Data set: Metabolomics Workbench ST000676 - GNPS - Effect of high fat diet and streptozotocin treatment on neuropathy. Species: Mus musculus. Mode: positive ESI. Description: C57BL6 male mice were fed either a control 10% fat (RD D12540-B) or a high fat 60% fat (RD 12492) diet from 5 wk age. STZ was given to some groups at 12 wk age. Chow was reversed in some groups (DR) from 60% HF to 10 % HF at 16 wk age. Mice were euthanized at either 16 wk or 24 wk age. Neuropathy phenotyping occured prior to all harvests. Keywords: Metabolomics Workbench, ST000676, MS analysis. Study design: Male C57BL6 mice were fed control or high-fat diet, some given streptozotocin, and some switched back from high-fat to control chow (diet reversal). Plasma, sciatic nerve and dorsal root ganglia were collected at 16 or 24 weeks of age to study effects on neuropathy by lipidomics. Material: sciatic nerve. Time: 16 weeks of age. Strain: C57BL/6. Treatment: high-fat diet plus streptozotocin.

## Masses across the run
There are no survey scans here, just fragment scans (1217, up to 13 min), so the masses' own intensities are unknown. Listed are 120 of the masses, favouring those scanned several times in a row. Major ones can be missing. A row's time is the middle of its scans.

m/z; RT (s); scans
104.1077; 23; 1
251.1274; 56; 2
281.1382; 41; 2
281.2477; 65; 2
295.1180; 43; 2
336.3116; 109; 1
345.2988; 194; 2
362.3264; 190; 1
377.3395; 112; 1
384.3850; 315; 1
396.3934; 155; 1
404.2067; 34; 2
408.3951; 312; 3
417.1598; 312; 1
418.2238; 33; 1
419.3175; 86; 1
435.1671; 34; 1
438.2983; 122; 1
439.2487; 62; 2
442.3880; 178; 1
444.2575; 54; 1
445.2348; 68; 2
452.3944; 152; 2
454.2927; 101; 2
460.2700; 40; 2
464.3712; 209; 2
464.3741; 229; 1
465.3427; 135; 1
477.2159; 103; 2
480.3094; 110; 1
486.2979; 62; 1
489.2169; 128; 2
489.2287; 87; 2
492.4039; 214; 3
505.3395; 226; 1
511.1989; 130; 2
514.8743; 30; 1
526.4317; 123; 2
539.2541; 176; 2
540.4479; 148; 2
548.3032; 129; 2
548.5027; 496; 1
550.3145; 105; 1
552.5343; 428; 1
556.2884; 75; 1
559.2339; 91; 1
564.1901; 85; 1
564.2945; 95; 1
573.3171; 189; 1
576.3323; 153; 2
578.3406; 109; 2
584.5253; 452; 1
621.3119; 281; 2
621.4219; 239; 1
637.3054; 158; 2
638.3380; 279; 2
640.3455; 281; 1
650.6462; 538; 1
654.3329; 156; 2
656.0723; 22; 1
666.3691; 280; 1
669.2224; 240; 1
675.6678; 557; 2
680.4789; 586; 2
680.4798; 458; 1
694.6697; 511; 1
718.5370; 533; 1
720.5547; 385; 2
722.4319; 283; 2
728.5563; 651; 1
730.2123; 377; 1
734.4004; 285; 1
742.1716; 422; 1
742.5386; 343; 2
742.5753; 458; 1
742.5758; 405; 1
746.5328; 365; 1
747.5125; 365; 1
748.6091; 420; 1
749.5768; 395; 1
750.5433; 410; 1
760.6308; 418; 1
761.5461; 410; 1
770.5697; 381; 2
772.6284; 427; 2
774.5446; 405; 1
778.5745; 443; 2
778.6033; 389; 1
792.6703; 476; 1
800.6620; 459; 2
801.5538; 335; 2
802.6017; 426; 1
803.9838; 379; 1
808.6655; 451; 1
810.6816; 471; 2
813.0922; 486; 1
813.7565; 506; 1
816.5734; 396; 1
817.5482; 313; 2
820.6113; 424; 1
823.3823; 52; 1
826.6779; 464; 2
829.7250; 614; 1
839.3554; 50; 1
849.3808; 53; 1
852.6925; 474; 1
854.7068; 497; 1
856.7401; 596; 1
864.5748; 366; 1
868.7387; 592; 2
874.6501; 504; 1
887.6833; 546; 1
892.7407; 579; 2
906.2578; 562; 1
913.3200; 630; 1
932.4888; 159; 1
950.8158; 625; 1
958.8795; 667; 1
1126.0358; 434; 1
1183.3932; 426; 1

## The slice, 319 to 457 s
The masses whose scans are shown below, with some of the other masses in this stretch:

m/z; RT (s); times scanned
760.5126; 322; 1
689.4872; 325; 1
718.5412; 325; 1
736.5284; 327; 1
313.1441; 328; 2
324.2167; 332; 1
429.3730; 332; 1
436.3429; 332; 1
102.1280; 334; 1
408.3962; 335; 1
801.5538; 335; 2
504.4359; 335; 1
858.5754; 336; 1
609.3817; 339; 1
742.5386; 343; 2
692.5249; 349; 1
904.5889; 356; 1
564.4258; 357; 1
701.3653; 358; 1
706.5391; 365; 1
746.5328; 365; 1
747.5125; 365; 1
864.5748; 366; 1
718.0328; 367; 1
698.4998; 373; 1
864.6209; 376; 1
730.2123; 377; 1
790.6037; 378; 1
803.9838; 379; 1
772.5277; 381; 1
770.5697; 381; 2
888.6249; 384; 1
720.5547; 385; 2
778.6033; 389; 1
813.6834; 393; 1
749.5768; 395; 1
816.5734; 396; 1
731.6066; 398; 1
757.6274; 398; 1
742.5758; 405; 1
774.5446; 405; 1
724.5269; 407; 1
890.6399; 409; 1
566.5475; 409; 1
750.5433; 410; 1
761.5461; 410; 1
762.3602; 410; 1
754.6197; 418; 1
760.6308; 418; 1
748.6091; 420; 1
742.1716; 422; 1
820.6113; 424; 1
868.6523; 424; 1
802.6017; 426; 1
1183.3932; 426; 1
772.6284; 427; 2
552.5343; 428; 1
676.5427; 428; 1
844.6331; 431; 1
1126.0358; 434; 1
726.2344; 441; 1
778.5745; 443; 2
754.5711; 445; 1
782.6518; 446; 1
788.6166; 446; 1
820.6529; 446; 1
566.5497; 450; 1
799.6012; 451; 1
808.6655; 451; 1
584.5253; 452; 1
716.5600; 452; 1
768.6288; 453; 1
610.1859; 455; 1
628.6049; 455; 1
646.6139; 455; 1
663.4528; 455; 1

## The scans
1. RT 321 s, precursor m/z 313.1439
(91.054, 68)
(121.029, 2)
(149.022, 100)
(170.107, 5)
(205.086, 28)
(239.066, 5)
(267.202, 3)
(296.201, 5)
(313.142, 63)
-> [M+H]+ of C19H20O4; probably Benzyl butyl phthalate, CCCCOC(=O)c1ccccc1C(=O)OCc1ccccc1 or a near isomer.
Peaks: 91.054 C7H7+; 149.022 C8H5O3+; 205.086 C12H13O3+; 313.142 C19H21O4+ (precursor)

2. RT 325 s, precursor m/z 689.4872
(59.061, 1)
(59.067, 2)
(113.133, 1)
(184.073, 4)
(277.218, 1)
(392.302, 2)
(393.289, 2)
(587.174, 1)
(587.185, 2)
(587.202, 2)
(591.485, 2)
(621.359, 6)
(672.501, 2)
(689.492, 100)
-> Fragments with one fitting formula: 113.133 C8H17+, 59.061 C2H7N2+.

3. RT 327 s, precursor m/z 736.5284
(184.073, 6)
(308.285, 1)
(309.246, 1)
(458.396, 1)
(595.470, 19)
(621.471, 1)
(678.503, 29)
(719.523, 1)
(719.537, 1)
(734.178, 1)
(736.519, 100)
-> Tentative formulas, best first: C49H70NO4+ 0.13.

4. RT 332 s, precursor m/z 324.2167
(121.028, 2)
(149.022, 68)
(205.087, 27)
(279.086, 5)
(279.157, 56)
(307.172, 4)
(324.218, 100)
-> Tentative composition C18H30NO4+. This scan alone may not settle the call.

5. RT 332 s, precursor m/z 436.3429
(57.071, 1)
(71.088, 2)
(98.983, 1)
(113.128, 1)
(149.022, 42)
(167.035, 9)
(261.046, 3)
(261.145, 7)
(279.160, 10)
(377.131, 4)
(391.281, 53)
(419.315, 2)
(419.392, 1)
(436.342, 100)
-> [M+NH4]+ of C26H42O4; a weak lead is Diisononyl phthalate, CC(C)CCCCCCOC(=O)c1ccccc1C(=O)OCCCCCCC(C)C or something close to it. Class: Benzene and substituted derivatives. This scan alone may not settle the call.
Peaks: 279.160 C16H23O4+; 391.281 C24H39O4+ (C2H7N lost); 419.315 C26H43O4+ (NH3 lost); 436.342 C26H46NO4+ (precursor)

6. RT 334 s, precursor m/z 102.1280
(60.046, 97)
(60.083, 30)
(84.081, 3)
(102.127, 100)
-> Tentative composition C6H16N+.

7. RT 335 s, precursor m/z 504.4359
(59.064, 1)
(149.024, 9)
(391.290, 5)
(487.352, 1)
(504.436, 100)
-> Tentative composition C30H59NNaO3+. This ion alone may not settle the call.

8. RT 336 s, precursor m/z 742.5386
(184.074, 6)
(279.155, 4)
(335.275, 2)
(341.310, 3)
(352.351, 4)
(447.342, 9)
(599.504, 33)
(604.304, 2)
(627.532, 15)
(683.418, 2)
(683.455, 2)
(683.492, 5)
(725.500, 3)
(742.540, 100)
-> Tentative composition C41H77NO8P+. This scan alone may not settle the call.
Peaks: 184.074 C5H15NO4P+; 599.504 C39H67O4+; 742.540 C41H77NO8P+ (precursor)

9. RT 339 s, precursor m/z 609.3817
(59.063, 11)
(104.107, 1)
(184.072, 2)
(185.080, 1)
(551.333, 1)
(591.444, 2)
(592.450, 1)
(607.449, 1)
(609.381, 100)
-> Tentative composition C36H54N2O4P+. This ion alone may not settle the call.

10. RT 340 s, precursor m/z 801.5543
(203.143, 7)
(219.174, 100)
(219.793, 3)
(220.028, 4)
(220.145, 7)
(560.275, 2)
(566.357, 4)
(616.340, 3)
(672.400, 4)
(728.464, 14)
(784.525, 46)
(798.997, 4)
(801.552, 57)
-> [M+NH4]+ of C48H69N3O6; best candidate, uncertain: Irganox 3114, CC(C)(C)c1cc(Cn2c(=O)n(Cc3cc(C(C)(C)C)c(O)c(C(C)(C)C)c3)c(=O)n(Cc3cc(C(C)(C)C)c(O)c(C(C)(C)C)c3)c2=O)cc(C(C)(C)C)c1O. Class: Benzene and substituted derivatives.
Peaks: 203.143 C14H19O+; 219.174 C15H23O+; 728.464 C44H62N3O6+ (C4H11N lost); 784.525 C48H70N3O6+ (NH3 lost); 801.552 C48H73N4O6+ (precursor)
Chance of each structure for C48H69N3O6 [M+NH4]+: Irganox 3114, CC(C)(C)c1cc(Cn2c(=O)n(Cc3cc(C(C)(C)C)c(O)c(C(C)(C)C)c3)c(=O)n(Cc3cc(C(C)(C)C)c(O)c(C(C)(C)C)c3)c2=O)cc(C(C)(C)C)c1O (66%); something else (34%)

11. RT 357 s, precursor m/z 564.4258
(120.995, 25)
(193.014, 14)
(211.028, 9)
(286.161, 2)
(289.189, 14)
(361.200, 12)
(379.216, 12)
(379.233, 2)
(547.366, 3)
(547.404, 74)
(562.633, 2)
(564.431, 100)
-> [M+NH4]+ of C30H58O6S; a weak lead is Propanoic acid, 3,3'-sulfonylbis-, didodecyl ester, CCCCCCCCCCCCOC(=O)CCS(=O)(=O)CCC(=O)OCCCCCCCCCCCC or something close to it.
Peaks: 120.995 C3H5O3S+; 211.028 C6H11O6S+; 379.216 C18H35O6S+; 547.404 C30H59O6S+ (NH3 lost); 564.431 C30H62NO6S+ (precursor)

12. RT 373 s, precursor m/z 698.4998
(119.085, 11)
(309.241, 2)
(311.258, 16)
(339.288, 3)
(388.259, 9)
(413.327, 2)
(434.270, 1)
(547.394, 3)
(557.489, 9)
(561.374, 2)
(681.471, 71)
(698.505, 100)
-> Neutral losses: NH3 to 681.471. Fragments with one fitting formula: 119.085 C9H11+.

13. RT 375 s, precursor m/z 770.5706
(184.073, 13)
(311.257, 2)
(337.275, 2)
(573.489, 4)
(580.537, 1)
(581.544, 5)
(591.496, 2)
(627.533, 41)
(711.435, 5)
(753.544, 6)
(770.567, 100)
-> Tentative composition C43H81NO8P+.
Peaks: 184.073 C5H15NO4P+; 311.257 C19H35O3+; 573.489 C37H65O4+; 591.496 C37H67O5+; 627.533 C41H71O4+; 753.544 C43H78O8P+ (NH3 lost); 770.567 C43H81NO8P+ (precursor)

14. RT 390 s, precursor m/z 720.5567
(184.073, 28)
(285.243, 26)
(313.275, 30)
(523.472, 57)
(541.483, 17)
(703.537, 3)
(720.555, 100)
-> Tentative composition C39H79NO8P+. This scan alone may not settle the call.
Peaks: 184.073 C5H15NO4P+; 285.243 C17H33O3+; 313.275 C19H37O3+; 523.472 C33H63O4+; 541.483 C33H65O5+; 720.555 C39H79NO8P+ (precursor)

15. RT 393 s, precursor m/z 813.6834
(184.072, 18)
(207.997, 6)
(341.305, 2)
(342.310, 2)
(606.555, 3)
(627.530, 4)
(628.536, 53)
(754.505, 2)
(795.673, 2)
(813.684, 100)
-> Tentative composition C47H94N2O6P+.

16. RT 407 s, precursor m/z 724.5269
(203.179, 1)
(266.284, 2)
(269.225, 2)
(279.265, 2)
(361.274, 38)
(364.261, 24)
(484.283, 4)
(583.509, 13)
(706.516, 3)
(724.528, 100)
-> A weak lead: PE O-36:5, C41H74NO7P, [M+H]+.
Peaks: 266.284 C18H36N+; 269.225 C20H29+; 361.274 C23H37O3+; 484.283 C25H43NO6P+; 583.509 C39H67O3+; 706.516 C41H73NO6P+ (H2O lost); 724.528 C41H75NO7P+ (precursor)

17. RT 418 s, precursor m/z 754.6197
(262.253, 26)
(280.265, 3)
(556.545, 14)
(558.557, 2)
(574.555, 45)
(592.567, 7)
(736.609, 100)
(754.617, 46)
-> A weak lead: HexCer 38:2;O2, C44H83NO8, [M+H]+.
Peaks: 262.253 C18H32N+; 556.545 C38H70NO+; 574.555 C38H72NO2+; 592.567 C38H74NO3+; 736.609 C44H82NO7+ (H2O lost); 754.617 C44H84NO8+ (precursor)

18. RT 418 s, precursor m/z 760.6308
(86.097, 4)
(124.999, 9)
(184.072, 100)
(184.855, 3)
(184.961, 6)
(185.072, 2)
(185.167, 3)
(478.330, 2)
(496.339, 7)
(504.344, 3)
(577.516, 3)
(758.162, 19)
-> Ion C42H87N3O6P+, likely [M+NH4]+ of C42H83N2O6P; structure open.
Peaks: 86.097 C5H12N+; 124.999 C2H6O4P+

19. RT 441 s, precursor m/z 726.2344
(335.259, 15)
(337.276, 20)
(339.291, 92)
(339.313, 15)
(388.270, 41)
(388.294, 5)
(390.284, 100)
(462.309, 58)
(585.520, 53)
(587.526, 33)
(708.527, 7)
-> Tentative formulas, best first: C34H41NNaO15+ 0.10.

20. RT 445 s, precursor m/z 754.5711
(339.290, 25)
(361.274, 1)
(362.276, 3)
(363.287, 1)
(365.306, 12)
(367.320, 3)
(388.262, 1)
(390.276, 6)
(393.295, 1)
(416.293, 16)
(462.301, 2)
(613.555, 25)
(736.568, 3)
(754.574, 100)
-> [M+H]+ of PE O-38:4, C43H80NO7P.
Peaks: 339.290 C21H39O3+; 361.274 C23H37O3+; 363.287 C23H39O3+; 365.306 C23H41O3+; 367.320 C23H43O3+; 416.293 C22H43NO4P+; 613.555 C41H73O3+; 736.568 C43H79NO6P+ (H2O lost); 754.574 C43H81NO7P+ (precursor)

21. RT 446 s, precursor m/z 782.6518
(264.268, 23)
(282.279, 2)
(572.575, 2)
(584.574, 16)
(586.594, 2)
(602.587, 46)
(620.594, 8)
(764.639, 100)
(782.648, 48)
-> Ion C46H88NO8+, likely [M+H]+ of C46H87NO8; structure open.
Peaks: 264.268 C18H34N+; 584.574 C40H74NO+; 602.587 C40H76NO2+; 620.594 C40H78NO3+; 764.639 C46H86NO7+ (H2O lost); 782.648 C46H88NO8+ (precursor)

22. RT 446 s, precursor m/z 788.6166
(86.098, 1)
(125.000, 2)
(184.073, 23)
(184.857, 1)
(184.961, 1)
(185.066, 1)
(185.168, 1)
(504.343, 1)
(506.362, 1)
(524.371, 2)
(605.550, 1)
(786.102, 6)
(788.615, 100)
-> PC 36:1, C44H86NO8P, [M+H]+; phosphatidylcholine by its class-specific fragments. Only the total of carbons and double bonds is known.
Peaks: 125.000 C2H6O4P+; 184.073 C5H15NO4P+; 504.343 C26H51NO6P+; 524.371 C26H55NO7P+; 788.615 C44H87NO8P+ (precursor)

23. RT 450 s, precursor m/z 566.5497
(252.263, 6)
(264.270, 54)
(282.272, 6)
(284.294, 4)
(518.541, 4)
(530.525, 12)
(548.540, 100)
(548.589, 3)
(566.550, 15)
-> Ion C36H72NO3+, likely [M+H]+ of C36H71NO3; structure open.
Peaks: 264.270 C18H34N+; 284.294 C18H38NO+; 530.525 C36H68NO+ (2 H2O lost); 548.540 C36H70NO2+ (H2O lost); 566.550 C36H72NO3+ (precursor)

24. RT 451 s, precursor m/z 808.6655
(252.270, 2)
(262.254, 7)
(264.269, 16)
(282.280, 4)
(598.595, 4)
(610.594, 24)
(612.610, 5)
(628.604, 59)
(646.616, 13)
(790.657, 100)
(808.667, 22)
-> Ion C48H90NO8+, likely [M+H]+ of C48H89NO8; structure open.
Peaks: 262.254 C18H32N+; 264.269 C18H34N+; 610.594 C42H76NO+; 612.610 C42H78NO+; 628.604 C42H78NO2+; 646.616 C42H80NO3+; 790.657 C48H88NO7+ (H2O lost); 808.667 C48H90NO8+ (precursor)

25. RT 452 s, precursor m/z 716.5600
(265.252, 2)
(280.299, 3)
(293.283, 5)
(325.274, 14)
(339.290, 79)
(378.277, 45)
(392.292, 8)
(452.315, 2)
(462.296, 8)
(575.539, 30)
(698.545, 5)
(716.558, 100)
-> Ion C40H79NO7P+, likely [M+H]+ of C40H78NO7P; structure open. Class: Glycerophospholipids.
Peaks: 280.299 C19H38N+; 293.283 C20H37O+; 325.274 C20H37O3+; 339.290 C21H39O3+; 462.296 C23H45NO6P+; 575.539 C38H71O3+; 698.545 C40H77NO6P+ (H2O lost); 716.558 C40H79NO7P+ (precursor)

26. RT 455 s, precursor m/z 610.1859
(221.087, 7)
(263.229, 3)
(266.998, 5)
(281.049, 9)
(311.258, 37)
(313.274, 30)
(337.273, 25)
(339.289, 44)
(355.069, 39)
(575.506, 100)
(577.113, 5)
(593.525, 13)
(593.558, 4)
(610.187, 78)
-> Reads as siloxane background ion.

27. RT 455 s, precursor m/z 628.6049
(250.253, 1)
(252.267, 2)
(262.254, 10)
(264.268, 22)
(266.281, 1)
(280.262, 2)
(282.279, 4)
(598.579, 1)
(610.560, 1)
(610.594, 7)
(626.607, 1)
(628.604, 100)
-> The ion is C42H78NO2+.
Peaks: 252.267 C17H34N+; 262.254 C18H32N+; 264.268 C18H34N+; 280.262 C18H34NO+; 282.279 C18H36NO+; 610.594 C42H76NO+ (H2O lost); 628.604 C42H78NO2+ (precursor)

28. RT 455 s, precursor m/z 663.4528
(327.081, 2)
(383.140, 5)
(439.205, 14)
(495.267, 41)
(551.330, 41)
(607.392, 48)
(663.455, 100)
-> Putatively Tris(2,4-di-tert-butylphenyl)phosphate (C42H63O4P, [M+H]+): CC(C)(C)c1ccc(OP(=O)(Oc2ccc(C(C)(C)C)cc2C(C)(C)C)Oc2ccc(C(C)(C)C)cc2C(C)(C)C)c(C(C)(C)C)c1 A positional isomer or stereoisomer could give the same spectrum.
Peaks: 383.140 C22H24O4P+; 439.205 C26H32O4P+; 495.267 C30H40O4P+; 551.330 C34H48O4P+; 607.392 C38H56O4P+ (C4H8 lost); 663.455 C42H64O4P+ (precursor)

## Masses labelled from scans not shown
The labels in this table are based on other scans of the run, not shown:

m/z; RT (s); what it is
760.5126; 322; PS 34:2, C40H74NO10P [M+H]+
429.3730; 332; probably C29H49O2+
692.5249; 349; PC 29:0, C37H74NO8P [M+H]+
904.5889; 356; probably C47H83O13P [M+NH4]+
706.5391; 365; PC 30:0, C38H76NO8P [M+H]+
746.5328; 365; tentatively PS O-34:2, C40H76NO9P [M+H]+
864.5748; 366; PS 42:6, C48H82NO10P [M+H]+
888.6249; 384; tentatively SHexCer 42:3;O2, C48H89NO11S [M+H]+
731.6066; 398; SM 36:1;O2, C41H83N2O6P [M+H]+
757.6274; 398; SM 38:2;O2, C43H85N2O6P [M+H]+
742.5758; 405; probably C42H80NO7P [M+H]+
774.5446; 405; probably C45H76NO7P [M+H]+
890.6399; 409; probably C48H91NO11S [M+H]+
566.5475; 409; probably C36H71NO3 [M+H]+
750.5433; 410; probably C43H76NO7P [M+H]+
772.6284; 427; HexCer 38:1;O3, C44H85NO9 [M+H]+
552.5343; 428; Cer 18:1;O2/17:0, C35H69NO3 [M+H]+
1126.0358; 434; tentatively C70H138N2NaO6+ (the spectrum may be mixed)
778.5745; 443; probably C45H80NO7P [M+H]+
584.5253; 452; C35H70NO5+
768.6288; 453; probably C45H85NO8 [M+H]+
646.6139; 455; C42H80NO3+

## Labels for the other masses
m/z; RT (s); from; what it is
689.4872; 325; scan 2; unknown
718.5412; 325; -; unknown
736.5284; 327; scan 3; unknown
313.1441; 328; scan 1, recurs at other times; likely Benzyl butyl phthalate or an isomer, C19H20O4 [M+H]+, usually a lab contaminant (perhaps background, or a peak's tail)
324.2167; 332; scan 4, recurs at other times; tentatively C18H30NO4+ (perhaps background, or a peak's tail)
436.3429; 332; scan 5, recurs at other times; tentatively Diisononyl phthalate or an isomer, C26H42O4 [M+NH4]+, usually a lab contaminant (perhaps background, or a peak's tail)
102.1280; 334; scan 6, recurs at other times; tentatively C6H16N+ (perhaps background, or a peak's tail)
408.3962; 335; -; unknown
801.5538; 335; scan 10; tentatively Irganox 3114, C48H69N3O6 [M+NH4]+, usually a lab contaminant
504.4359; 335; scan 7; tentatively C30H59NNaO3+
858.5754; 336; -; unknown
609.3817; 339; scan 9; tentatively C36H54N2O4P+
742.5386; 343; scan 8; tentatively C41H77NO8P+
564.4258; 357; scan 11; tentatively Propanoic acid, 3,3'-sulfonylbis-, didodecyl ester or an isomer, C30H58O6S [M+NH4]+, usually a lab contaminant
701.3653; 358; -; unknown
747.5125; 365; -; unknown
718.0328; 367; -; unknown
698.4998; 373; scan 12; unknown
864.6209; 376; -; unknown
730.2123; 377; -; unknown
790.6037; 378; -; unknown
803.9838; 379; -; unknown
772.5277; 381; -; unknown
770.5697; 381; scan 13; tentatively C43H81NO8P+
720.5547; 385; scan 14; tentatively C39H79NO8P+
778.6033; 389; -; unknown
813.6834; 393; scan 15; tentatively C47H94N2O6P+
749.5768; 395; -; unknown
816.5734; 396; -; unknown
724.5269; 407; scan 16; tentatively PE O-36:5, C41H74NO7P [M+H]+
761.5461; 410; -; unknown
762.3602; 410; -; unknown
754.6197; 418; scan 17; tentatively HexCer 38:2;O2, C44H83NO8 [M+H]+
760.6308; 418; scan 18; probably C42H83N2O6P [M+NH4]+
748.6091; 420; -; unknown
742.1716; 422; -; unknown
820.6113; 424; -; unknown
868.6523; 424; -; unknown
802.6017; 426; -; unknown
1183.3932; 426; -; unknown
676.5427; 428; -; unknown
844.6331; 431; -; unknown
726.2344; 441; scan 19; unknown
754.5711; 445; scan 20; PE O-38:4, C43H80NO7P [M+H]+
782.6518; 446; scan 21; probably C46H87NO8 [M+H]+
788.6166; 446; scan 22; PC 36:1, C44H86NO8P [M+H]+
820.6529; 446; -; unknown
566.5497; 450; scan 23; probably C36H71NO3 [M+H]+
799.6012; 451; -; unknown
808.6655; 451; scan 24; probably C48H89NO8 [M+H]+
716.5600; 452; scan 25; probably C40H78NO7P [M+H]+
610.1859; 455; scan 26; probably a siloxane background ion
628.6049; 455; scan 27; C42H78NO2+
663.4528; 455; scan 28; putatively Tris(2,4-di-tert-butylphenyl)phosphate, C42H63O4P [M+H]+, usually a lab contaminant